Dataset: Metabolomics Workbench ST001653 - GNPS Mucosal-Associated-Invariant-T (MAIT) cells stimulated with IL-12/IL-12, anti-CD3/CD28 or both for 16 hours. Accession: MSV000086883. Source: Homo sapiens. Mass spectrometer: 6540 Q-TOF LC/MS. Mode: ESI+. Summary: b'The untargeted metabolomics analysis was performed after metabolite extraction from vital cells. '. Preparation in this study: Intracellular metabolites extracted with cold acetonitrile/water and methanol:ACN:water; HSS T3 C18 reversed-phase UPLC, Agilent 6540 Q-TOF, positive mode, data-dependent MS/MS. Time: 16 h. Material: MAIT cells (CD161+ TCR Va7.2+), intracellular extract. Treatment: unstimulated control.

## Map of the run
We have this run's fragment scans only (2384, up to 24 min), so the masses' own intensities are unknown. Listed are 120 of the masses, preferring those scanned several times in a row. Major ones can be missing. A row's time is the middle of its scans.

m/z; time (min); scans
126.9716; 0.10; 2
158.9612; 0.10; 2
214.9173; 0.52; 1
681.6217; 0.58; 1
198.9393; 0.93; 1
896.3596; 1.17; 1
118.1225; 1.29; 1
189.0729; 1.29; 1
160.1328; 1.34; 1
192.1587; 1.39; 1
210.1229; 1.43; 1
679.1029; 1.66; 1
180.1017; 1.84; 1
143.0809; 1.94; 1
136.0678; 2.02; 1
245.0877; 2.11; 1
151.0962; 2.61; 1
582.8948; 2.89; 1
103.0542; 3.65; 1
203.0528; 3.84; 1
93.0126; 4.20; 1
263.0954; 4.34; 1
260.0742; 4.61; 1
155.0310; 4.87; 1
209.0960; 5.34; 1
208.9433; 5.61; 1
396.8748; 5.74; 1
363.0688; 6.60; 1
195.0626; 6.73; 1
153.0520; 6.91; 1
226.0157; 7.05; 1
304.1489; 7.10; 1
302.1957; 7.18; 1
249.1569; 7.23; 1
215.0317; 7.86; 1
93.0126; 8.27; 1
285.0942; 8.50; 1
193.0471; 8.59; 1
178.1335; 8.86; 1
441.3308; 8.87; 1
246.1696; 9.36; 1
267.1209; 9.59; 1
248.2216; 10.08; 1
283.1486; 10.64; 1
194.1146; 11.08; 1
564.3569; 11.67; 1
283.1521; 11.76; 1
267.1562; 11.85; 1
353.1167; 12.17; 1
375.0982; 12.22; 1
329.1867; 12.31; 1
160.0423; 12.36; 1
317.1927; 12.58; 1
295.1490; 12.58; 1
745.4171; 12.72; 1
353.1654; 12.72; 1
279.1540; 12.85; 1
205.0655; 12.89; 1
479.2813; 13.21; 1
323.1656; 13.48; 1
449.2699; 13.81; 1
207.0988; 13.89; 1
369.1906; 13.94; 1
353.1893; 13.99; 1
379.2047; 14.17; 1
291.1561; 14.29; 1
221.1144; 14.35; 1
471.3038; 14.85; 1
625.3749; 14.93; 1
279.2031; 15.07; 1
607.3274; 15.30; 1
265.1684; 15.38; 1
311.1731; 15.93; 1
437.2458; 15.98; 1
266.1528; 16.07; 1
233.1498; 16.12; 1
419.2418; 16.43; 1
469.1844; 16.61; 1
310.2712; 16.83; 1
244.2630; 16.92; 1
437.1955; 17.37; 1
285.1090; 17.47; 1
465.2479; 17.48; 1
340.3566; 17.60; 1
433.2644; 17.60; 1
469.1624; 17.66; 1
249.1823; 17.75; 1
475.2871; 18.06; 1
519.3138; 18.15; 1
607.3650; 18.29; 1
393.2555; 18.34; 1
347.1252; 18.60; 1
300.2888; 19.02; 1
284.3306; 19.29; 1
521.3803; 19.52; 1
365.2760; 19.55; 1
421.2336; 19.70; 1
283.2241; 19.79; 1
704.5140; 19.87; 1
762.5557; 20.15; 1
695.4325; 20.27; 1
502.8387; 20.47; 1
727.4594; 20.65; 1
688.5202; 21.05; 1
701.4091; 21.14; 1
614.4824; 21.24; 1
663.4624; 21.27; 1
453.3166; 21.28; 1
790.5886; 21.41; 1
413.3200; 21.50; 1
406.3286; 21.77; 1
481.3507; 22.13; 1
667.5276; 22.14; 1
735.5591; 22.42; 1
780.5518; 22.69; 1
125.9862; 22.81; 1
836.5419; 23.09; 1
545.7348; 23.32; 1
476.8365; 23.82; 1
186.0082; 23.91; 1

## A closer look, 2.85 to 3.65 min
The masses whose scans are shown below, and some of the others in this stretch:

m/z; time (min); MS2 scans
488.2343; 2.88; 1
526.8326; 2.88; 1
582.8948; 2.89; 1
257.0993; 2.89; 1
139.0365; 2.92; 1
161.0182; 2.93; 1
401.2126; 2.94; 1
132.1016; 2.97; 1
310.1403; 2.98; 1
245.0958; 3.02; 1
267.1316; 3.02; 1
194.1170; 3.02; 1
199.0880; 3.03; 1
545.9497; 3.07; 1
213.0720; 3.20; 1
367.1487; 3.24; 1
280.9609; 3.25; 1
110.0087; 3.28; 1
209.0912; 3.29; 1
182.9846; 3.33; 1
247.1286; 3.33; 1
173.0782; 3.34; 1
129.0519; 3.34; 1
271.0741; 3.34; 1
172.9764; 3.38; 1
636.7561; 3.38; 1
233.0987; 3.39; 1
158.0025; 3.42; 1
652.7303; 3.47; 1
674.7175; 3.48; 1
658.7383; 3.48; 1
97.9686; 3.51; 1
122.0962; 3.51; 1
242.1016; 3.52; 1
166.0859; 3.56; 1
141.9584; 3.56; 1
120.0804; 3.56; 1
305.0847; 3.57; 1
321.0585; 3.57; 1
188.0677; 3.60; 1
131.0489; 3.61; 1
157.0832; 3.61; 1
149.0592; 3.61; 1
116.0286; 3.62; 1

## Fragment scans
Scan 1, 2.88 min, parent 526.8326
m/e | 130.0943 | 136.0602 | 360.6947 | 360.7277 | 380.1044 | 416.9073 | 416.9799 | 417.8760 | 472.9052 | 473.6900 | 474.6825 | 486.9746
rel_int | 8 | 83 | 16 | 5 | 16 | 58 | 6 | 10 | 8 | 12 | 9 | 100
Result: Likely inorganic or metal-containing ion. Confidence 0.65.

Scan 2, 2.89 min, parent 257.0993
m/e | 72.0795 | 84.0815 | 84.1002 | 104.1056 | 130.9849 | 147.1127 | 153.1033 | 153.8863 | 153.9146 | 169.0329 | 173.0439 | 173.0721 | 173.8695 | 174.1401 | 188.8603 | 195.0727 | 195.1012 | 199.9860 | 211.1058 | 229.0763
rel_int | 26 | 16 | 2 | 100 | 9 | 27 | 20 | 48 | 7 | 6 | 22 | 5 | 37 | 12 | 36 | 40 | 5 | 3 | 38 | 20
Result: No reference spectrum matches. Formula: undetermined. By mass alone: 147.1127 C6H15N2O2+.

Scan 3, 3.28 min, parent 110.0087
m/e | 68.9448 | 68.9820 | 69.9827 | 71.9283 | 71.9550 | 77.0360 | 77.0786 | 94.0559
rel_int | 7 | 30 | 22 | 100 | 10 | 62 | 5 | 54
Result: Likely inorganic or metal-containing ion. A better scan would help confirm this. Confidence 0.78.

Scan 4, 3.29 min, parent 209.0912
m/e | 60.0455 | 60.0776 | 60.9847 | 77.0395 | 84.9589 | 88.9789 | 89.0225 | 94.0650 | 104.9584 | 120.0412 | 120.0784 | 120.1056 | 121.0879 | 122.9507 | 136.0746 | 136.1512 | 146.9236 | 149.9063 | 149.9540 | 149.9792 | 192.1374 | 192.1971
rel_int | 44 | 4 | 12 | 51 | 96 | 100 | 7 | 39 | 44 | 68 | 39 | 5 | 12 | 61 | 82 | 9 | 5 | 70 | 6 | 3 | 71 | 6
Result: Composition C10H13N2O3+; not identified further. A better scan would help confirm this. Much of the strong signal is not assigned to this ion.

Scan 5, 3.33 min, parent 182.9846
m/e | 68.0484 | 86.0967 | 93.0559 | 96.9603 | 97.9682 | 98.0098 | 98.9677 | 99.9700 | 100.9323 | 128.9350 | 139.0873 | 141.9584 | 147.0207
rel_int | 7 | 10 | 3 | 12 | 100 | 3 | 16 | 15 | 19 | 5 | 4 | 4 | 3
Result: Likely inorganic or metal-containing ion. Confidence 0.80.

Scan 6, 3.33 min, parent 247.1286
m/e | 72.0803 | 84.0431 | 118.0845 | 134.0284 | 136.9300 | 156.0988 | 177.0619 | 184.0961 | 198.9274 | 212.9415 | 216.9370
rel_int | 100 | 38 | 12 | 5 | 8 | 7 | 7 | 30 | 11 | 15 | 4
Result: Likely Val-Glu, CC(C)C(N)C(=O)NC(CCC(=O)O)C(=O)O or a close isomer (C10H18N2O5, [M+H]+). Confidence 0.74. Likely class: Carboxylic acids and derivatives. A better scan would help confirm this.
Possible structures for C10H18N2O5 [M+H]+ (probability): Val-Glu, CC(C)C(N)C(=O)NC(CCC(=O)O)C(=O)O (0.31); gamma-glutamylvaline, CC(C)C(NC(=O)CCC(N)C(=O)O)C(=O)O (0.21); something else (0.48)
Fragment ions: 184.0961 C9H14NO3+ (CH5NO2 lost); 72.0803 C4H10N+ (C6H9NO5 lost)

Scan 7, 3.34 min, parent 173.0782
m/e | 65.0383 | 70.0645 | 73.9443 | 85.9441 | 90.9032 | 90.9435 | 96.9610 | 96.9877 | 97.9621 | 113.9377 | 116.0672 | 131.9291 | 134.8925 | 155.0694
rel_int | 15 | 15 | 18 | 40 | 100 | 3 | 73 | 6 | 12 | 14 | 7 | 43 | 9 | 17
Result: Likely inorganic or metal-containing ion. A better scan would help confirm this. Confidence 0.78.

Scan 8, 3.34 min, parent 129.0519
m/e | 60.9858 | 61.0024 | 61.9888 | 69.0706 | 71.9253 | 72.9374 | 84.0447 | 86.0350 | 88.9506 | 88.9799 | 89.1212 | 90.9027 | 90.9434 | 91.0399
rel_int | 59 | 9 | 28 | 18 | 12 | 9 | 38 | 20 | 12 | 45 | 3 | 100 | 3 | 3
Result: Likely inorganic or metal-containing ion. Confidence 0.80.

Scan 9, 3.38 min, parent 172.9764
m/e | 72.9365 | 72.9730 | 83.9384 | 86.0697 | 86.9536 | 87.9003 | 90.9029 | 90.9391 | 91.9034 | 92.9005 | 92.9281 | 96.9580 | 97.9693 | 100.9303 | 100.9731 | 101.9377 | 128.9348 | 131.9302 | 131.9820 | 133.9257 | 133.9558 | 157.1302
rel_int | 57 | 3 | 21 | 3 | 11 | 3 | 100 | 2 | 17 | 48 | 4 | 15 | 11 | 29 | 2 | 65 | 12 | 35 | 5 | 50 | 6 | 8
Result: Likely inorganic or metal-containing ion. Confidence 0.65.

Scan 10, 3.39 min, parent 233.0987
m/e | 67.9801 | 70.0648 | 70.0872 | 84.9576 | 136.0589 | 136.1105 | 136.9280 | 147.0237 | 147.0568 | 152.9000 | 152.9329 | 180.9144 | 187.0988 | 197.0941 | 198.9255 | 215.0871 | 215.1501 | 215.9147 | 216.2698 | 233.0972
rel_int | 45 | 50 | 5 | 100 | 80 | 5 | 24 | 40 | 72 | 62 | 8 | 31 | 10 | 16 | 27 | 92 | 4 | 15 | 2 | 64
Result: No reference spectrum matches. Formula: undetermined. Losses from the precursor: H2O to 215.0871. By mass alone: 70.0648 C4H8N+. Possible markers: 70.0648 (proline immonium).

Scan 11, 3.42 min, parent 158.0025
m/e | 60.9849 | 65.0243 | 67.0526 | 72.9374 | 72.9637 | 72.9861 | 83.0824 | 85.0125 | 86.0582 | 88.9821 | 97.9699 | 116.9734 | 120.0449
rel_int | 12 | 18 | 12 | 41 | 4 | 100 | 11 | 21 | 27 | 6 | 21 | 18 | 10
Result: Likely inorganic or metal-containing ion. A better scan would help confirm this. Confidence 0.78.

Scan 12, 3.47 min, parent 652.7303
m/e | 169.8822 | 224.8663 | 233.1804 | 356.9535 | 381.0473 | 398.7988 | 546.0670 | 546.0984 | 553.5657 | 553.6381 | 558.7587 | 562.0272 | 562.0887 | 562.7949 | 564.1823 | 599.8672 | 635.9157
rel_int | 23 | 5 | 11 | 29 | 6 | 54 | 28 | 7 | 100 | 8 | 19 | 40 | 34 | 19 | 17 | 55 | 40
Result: Likely inorganic or metal-containing ion. Confidence 0.65.

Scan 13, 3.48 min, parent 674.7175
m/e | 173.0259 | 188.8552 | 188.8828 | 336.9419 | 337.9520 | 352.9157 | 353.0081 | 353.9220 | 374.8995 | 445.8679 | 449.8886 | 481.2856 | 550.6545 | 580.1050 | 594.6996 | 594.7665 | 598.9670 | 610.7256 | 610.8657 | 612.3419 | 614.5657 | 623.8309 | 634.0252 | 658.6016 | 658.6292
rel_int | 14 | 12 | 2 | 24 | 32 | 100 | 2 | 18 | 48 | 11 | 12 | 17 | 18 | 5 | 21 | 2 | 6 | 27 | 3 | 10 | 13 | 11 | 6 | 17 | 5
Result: Likely inorganic or metal-containing ion. Confidence 0.65.

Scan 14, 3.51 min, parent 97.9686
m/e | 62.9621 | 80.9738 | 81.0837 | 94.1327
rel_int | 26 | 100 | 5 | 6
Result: Likely inorganic or metal-containing ion. Confidence 0.65.

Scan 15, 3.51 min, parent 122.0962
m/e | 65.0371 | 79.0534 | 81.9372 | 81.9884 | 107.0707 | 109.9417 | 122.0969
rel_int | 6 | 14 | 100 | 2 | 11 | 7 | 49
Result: Composition C8H12N+; not identified further. Much of the strong signal is not assigned to this ion.

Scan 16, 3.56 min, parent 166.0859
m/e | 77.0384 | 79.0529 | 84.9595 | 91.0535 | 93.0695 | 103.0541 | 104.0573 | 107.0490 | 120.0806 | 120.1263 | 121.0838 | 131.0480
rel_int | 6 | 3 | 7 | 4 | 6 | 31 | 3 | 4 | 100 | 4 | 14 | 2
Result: C9H11NO2, seen as [M+H]+. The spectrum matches Phenylalanine, c1cccc(CC(N)C(=O)O)c1 (MSI level 2). Class: Organic acids and derivatives / Carboxylic acids and derivatives.
Fragment ions: 120.0806 C8H10N+ phenylalanine immonium; 107.0490 C7H7O+ (C2H5NO lost); 103.0541 C8H7+ (CH5NO2 lost); 93.0695 C7H9+ (piece *Cc1ccccc1); 91.0535 C7H7+ benzyl/tropylium; 77.0384 C6H5+ phenyl

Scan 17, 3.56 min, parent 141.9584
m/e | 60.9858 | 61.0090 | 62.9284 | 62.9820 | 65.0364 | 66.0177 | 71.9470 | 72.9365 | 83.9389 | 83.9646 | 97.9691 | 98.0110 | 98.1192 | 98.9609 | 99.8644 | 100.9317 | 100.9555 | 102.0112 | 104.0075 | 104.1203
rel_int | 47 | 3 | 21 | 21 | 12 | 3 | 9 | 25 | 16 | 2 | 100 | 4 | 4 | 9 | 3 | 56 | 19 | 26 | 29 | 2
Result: Likely inorganic or metal-containing ion. Confidence 0.80.

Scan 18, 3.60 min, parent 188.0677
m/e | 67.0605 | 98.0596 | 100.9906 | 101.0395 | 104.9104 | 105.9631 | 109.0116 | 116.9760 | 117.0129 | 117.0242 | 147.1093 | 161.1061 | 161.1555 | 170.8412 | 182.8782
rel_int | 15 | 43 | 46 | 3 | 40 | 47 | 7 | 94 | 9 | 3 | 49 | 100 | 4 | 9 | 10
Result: Elutes with scan 16, and together they fit one molecule, C9H11NO2, as [M+H]+ there and [M+Na]+ here. So this ion is probably C9H11NNaO2+.

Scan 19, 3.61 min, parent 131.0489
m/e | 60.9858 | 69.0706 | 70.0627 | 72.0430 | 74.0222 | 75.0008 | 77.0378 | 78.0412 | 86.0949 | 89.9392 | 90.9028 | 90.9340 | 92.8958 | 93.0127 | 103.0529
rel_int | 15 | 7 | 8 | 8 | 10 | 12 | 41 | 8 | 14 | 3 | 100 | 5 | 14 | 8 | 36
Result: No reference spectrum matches. Formula: undetermined. Losses from the precursor: CO to 103.0529. By mass alone: 77.0378 C6H5+, 69.0706 C5H9+.

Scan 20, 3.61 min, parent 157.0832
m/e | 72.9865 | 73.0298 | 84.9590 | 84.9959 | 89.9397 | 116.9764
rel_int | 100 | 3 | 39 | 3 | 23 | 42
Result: Likely inorganic or metal-containing ion. A better scan would help confirm this. Confidence 0.75.

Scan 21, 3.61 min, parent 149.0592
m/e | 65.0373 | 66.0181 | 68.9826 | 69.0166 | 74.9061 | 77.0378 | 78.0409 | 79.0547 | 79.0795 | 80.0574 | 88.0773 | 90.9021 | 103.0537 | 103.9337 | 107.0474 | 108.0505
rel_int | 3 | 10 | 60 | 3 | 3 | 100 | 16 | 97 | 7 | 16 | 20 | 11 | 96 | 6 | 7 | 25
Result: Ion C9H9O2+, likely [M+H]+ of C9H8O2; structure open. Confidence 0.92.
Fragment ions: 103.0537 C8H7+ (CH2O2 lost); 79.0547 C6H7+ (C3H2O2 lost); 77.0378 C6H5+ (C3H4O2 lost)

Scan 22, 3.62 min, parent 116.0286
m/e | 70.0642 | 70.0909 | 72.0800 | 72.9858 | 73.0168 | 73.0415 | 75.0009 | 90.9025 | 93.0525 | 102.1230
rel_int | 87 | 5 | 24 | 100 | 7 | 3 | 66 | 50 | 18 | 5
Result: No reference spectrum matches. Formula: undetermined.

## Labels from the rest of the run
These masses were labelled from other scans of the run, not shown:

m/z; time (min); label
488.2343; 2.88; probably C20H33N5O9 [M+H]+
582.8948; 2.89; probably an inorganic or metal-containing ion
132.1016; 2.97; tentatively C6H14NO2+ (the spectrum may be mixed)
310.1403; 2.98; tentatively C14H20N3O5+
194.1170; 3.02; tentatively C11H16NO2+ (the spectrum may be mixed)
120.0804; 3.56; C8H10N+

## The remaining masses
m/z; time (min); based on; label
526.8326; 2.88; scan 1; probably an inorganic or metal-containing ion
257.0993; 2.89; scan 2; unassigned
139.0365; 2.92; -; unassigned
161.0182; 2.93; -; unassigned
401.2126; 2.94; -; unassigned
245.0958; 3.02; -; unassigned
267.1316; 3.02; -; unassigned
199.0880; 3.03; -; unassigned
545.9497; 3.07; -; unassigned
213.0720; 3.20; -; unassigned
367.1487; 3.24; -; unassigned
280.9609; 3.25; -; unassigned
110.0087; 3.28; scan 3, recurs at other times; probably an inorganic or metal-containing ion (perhaps background, or a peak's tail)
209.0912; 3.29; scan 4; probably C10H13N2O3+ (the spectrum may be mixed)
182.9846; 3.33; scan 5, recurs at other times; probably an inorganic or metal-containing ion (perhaps background, or a peak's tail)
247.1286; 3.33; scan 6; likely Val-Glu or an isomer, C10H18N2O5 [M+H]+
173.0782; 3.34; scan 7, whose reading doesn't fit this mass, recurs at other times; unassigned (perhaps background, or a peak's tail)
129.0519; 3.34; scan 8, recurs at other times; probably an inorganic or metal-containing ion (perhaps background, or a peak's tail)
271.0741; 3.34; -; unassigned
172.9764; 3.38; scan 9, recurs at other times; probably an inorganic or metal-containing ion (perhaps background, or a peak's tail)
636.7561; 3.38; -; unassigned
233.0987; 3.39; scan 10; unassigned
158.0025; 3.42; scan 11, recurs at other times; probably an inorganic or metal-containing ion (perhaps background, or a peak's tail)
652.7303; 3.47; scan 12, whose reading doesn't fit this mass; unassigned
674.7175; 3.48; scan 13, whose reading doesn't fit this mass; unassigned
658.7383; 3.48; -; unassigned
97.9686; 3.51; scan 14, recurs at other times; probably an inorganic or metal-containing ion (perhaps background, or a peak's tail)
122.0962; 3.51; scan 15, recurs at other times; probably C8H12N+ (the spectrum may be mixed) (perhaps background, or a peak's tail)
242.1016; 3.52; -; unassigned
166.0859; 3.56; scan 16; putatively Phenylalanine, C9H11NO2 [M+H]+
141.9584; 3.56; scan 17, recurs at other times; probably an inorganic or metal-containing ion (perhaps background, or a peak's tail)
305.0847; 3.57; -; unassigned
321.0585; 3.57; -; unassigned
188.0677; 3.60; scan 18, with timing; probably [M+Na]+ of the molecule that gives 166.0859 (putatively Phenylalanine)
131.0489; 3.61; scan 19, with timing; probably [M+H-H2O]+ of the molecule that gives 149.0592 (C9H8O2)
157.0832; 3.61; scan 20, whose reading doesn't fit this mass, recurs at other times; unassigned (perhaps background, or a peak's tail)
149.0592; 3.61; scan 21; probably C9H8O2 [M+H]+
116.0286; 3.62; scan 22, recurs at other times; unassigned (perhaps background, or a peak's tail)

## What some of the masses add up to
- At 3.56 min, 2 masses probably come from one molecule, putatively Phenylalanine (C9H11NO2): 166.0859 [M+H]+ and 188.0677 [M+Na]+.
- At 3.61 min, 2 masses probably come from one molecule, C9H8O2: 149.0592 [M+H]+ and 131.0489 [M+H-H2O]+.